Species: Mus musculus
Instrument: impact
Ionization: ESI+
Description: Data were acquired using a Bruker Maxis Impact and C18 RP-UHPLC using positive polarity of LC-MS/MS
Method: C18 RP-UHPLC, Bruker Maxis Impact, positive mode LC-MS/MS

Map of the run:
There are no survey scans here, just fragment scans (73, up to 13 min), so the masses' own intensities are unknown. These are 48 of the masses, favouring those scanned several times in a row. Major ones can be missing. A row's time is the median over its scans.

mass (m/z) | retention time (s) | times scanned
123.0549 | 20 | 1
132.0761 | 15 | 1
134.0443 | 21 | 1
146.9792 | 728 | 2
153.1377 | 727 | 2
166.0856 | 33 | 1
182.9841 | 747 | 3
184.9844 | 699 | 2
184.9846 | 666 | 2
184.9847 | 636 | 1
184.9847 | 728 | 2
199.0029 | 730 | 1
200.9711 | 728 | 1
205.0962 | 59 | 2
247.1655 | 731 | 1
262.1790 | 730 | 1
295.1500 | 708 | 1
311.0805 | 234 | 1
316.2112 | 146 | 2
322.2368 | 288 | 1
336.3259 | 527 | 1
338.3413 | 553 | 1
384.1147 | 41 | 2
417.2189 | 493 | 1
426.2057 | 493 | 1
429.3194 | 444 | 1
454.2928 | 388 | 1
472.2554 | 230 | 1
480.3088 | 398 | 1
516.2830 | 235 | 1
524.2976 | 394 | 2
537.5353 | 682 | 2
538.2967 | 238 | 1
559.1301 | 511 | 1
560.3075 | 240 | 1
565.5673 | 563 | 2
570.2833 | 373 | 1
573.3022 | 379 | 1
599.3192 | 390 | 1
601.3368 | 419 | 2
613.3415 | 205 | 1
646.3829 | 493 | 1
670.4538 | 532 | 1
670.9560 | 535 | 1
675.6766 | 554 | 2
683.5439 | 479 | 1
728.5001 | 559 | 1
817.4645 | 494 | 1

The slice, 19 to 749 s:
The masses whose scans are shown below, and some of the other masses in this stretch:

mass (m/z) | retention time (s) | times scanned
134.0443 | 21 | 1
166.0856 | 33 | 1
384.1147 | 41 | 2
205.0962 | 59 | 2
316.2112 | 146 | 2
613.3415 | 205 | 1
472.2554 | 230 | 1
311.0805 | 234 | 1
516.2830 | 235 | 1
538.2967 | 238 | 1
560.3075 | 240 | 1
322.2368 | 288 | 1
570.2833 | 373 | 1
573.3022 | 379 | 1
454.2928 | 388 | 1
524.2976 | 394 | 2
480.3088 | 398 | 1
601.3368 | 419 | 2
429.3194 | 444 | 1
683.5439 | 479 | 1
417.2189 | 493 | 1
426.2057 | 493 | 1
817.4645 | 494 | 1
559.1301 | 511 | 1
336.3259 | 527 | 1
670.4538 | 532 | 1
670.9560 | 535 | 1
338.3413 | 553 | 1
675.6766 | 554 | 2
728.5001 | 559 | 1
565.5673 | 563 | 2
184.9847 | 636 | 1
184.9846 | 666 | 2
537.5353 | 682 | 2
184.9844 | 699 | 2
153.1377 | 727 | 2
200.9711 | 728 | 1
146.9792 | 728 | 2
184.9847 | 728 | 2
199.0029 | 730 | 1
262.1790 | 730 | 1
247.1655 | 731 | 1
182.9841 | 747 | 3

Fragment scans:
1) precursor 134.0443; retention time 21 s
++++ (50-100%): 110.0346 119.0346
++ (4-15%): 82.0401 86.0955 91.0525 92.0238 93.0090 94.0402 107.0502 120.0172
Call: No confident match or formula.

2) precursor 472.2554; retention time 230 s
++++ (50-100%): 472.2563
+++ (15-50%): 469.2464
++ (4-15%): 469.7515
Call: Best ion formula, uncertain: C24H34N5O5+. This ion alone may not settle the call.

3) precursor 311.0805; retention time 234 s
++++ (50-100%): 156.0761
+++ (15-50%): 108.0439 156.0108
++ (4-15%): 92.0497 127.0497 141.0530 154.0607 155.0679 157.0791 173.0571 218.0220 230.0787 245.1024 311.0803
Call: [M+H]+ of C12H14N4O4S, probably Sulfadimethoxine, COc1cc(NS(=O)(=O)c2ccc(N)cc2)nc(OC)n1. Estimated probability 0.79. Likely class: Benzene and substituted derivatives.
Structure candidates for C12H14N4O4S [M+H]+, most likely first: 0.79 Sulfadimethoxine, COc1cc(NS(=O)(=O)c2ccc(N)cc2)nc(OC)n1; 0.09 sulphamoprine, COc1cc(OC)nc(NS(=O)(=O)c2ccc(N)cc2)n1; 0.05 Sulfadoxine, COc1ncnc(NS(=O)(=O)c2ccc(N)cc2)c1OC; 0.07 not listed
Fragment ions: 311.0803: precursor; 245.1024: C12H13N4O2+ (loss of H2O2S); 218.0220: C6H8N3O4S+ (*S(=O)(=O)Nc1cc(OC)nc(OC)n1); 156.0761: C6H10N3O2+ (*Nc1cc(OC)nc(OC)n1); 156.0108: C6H6NO2S+ (*S(=O)(=O)c1ccc(N)cc1); 155.0679: C6H9N3O2+•; 154.0607: C6H8N3O2+ (*Nc1cc(OC)nc(OC)n1); 127.0497: C5H7N2O2+ (loss of C7H8N2O2S); 108.0439: C6H6NO+; 92.0497: C6H6N+ (*c1ccc(N)cc1)

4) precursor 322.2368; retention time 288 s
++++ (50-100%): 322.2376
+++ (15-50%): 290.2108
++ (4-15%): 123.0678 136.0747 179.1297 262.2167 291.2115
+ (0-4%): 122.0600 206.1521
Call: Tentatively methyl 12-(5-hydroxy-6-methyl-2-pyridinyl)dodecanoate, COC(=O)CCCCCCCCCCCc1ccc(O)c(C)n1 or a related isomer (C19H31NO3, [M+H]+). Estimated probability 0.51.
Structure candidates for C19H31NO3 [M+H]+, most likely first: 0.27 methyl 12-(5-hydroxy-6-methyl-2-pyridinyl)dodecanoate, COC(=O)CCCCCCCCCCCc1ccc(O)c(C)n1; 0.73 not listed
Fragment ions: 322.2376: precursor; 290.2108: C18H28NO2+ (loss of CH4O); 262.2167: C17H28NO+ (loss of C2H4O2); 206.1521: C13H20NO+ (loss of C6H12O2); 179.1297: C11H17NO+•; 136.0747: C8H10NO+ (loss of C11H22O2); 122.0600: C7H8NO+

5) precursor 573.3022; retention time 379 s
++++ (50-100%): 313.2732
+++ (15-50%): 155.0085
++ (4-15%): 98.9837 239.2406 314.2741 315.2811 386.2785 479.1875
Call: Likely the lipid LPI 16:0 (C25H49O12P, [M+H]+). Estimated probability 0.89.
Fragment ions: 313.2732: C19H37O3+; 98.9837: H4O4P+

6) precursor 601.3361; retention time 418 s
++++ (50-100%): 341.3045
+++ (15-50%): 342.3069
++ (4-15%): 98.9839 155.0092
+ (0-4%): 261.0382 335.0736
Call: Likely the lipid LPI 18:0 (C27H53O12P, [M+H]+). Estimated probability 0.78.
Fragment ions: 341.3045: C21H41O3+; 155.0092: C3H8O5P+; 98.9839: H4O4P+

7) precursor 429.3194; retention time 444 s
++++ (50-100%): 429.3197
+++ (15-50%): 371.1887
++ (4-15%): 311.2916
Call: Best ion formula, uncertain: C24H45O6+. This scan alone may not settle the call.

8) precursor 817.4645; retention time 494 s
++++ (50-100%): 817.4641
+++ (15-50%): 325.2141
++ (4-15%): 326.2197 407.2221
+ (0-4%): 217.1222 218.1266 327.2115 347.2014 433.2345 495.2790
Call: C50H66NaO8+; most likely C50H66O8 as [M+Na]+. No structure assigned. This scan alone may not settle the call. Estimated probability 0.73.
Structure candidates for C50H66O8 [M+Na]+, most likely first: 0.37 CC(C)(C)c1cc(C(C)(CC(=O)OCCOC(=O)CC(C)(c2ccc(O)c(C(C)(C)C)c2)c2ccc(O)c(C(C)(C)C)c2)c2ccc(O)c(C(C)(C)C)c2)ccc1O; 0.05 CC(C)(C)c1cc(O)ccc1C(C)(CC(=O)OCCOC(=O)CC(C)(c1ccc(O)cc1C(C)(C)C)c1ccc(O)cc1C(C)(C)C)c1ccc(O)cc1C(C)(C)C; 0.58 not listed
Fragment ions: 817.4641: precursor; 407.2221: C26H31O4+; 326.2197: C20H31NaO2+•; 217.1222: C14H17O2+

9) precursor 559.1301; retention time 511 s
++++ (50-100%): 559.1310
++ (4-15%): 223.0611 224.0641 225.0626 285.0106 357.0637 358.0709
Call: Likely siloxane background ion. This scan alone may not settle the call. Estimated probability 0.93.

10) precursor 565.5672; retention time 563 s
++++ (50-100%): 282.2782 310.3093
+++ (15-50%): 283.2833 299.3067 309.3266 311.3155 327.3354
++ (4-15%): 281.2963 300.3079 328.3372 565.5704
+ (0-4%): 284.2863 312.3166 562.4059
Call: [M+H]+ of C36H72N2O2; probably N-[2-(hexadecanoylamino)ethyl]octadecanamide, CCCCCCCCCCCCCCCCCC(=O)NCCNC(=O)CCCCCCCCCCCCCCC or a near isomer. Estimated probability 0.73. Likely class: Fatty Acyls.
Fragment ions: 565.5704: precursor; 327.3354: C20H43N2O+; 310.3093: C20H40NO+; 309.3266: C20H41N2+; 299.3067: C18H39N2O+; 282.2782: C18H36NO+; 281.2963: C18H37N2+

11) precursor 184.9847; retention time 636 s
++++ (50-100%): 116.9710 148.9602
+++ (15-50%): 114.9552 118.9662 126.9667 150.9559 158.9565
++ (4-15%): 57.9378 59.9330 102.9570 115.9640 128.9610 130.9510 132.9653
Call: Likely inorganic or metal-containing ion. Estimated probability 0.80.

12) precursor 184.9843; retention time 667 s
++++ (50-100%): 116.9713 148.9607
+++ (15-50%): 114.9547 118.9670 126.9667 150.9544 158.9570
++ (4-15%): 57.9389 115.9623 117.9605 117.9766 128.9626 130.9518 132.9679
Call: Likely inorganic or metal-containing ion. Estimated probability 0.80.

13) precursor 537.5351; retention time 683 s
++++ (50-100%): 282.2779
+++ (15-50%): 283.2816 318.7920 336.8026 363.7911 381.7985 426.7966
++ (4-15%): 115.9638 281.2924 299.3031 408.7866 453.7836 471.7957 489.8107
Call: Tentatively N-[2-(hexadecanoylamino)ethyl]hexadecanamide, CCCCCCCCCCCCCCCC(=O)NCCNC(=O)CCCCCCCCCCCCCCC or a related isomer (C34H68N2O2, [M+H]+). Some main peaks are unassigned, so the spectrum may be mixed.

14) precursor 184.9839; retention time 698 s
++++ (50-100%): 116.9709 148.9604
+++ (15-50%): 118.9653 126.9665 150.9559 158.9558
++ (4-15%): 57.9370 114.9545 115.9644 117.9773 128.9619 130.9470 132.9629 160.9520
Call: Likely inorganic or metal-containing ion. Estimated probability 0.80.

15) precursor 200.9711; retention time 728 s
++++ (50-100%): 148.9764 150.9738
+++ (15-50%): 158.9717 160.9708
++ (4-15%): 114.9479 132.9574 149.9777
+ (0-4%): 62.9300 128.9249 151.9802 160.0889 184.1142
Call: Likely inorganic or metal-containing ion. Estimated probability 0.80.

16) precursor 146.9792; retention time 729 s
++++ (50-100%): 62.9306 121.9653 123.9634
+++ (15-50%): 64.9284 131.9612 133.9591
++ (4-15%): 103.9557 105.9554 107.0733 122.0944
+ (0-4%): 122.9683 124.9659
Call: Likely inorganic or metal-containing ion. Estimated probability 0.80.

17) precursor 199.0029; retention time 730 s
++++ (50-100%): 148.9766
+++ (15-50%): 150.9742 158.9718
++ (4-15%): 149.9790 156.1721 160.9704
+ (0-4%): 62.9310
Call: Likely inorganic or metal-containing ion. Estimated probability 0.80.

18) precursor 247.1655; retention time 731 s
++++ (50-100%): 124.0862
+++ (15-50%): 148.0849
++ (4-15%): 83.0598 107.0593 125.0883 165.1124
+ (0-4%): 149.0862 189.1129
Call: Best ion formula, uncertain: C12H19N6+. Estimated probability 0.74.
Fragment ions: 165.1124: C8H13N4+ (loss of C4H6N2); 124.0862: C6H10N3+ (loss of C6H9N3); 107.0593: C6H7N2+ (loss of C6H12N4); 83.0598: C4H7N2+ (loss of C8H12N4)

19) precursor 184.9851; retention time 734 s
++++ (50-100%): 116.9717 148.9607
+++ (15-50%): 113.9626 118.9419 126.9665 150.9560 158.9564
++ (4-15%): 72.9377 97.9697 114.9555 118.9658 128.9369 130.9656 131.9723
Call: Likely inorganic or metal-containing ion. Estimated probability 0.80.

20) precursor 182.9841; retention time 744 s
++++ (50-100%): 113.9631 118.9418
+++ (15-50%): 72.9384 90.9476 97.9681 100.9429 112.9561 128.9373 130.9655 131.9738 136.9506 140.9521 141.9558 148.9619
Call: Likely inorganic or metal-containing ion. Estimated probability 0.80.

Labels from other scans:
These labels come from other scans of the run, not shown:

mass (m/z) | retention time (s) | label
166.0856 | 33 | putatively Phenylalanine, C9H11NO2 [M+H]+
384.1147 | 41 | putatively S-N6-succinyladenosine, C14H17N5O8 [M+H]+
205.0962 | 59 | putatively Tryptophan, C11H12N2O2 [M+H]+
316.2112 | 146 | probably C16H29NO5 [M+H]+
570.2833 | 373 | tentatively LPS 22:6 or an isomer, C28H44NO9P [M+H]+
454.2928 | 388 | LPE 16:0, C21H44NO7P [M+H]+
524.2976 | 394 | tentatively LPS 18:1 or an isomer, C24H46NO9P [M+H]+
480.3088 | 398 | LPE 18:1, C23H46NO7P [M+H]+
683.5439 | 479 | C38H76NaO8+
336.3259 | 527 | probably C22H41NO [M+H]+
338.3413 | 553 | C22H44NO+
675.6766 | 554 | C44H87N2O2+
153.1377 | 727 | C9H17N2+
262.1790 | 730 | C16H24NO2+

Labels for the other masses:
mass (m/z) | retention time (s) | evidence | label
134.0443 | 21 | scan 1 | unlabelled
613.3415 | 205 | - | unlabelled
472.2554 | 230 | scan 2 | tentatively C24H34N5O5+
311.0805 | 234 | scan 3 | likely Sulfadimethoxine, C12H14N4O4S [M+H]+, often an added standard
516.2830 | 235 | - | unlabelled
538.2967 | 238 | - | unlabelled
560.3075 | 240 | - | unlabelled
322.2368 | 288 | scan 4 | tentatively methyl 12-(5-hydroxy-6-methyl-2-pyridinyl)dodecanoate or an isomer, C19H31NO3 [M+H]+
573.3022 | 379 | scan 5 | likely LPI 16:0, C25H49O12P [M+H]+
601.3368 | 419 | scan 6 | likely LPI 18:0, C27H53O12P [M+H]+
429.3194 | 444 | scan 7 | tentatively C24H45O6+
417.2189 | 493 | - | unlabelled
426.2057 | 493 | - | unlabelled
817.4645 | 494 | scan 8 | probably C50H66O8 [M+Na]+
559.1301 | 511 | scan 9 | probably a siloxane background ion
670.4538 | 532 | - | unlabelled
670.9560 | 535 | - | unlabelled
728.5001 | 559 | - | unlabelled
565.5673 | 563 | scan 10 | likely N-[2-(hexadecanoylamino)ethyl]octadecanamide or an isomer, C36H72N2O2 [M+H]+, usually a lab contaminant
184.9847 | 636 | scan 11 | probably an inorganic or metal-containing ion
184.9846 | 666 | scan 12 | probably an inorganic or metal-containing ion
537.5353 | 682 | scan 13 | tentatively N-[2-(hexadecanoylamino)ethyl]hexadecanamide or an isomer, C34H68N2O2 [M+H]+ (the spectrum may be mixed), usually a lab contaminant
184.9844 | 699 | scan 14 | probably an inorganic or metal-containing ion
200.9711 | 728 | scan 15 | probably an inorganic or metal-containing ion
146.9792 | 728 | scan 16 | probably an inorganic or metal-containing ion
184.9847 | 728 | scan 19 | probably an inorganic or metal-containing ion
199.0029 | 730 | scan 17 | probably an inorganic or metal-containing ion
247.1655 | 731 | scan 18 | tentatively C12H19N6+
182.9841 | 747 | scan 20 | probably an inorganic or metal-containing ion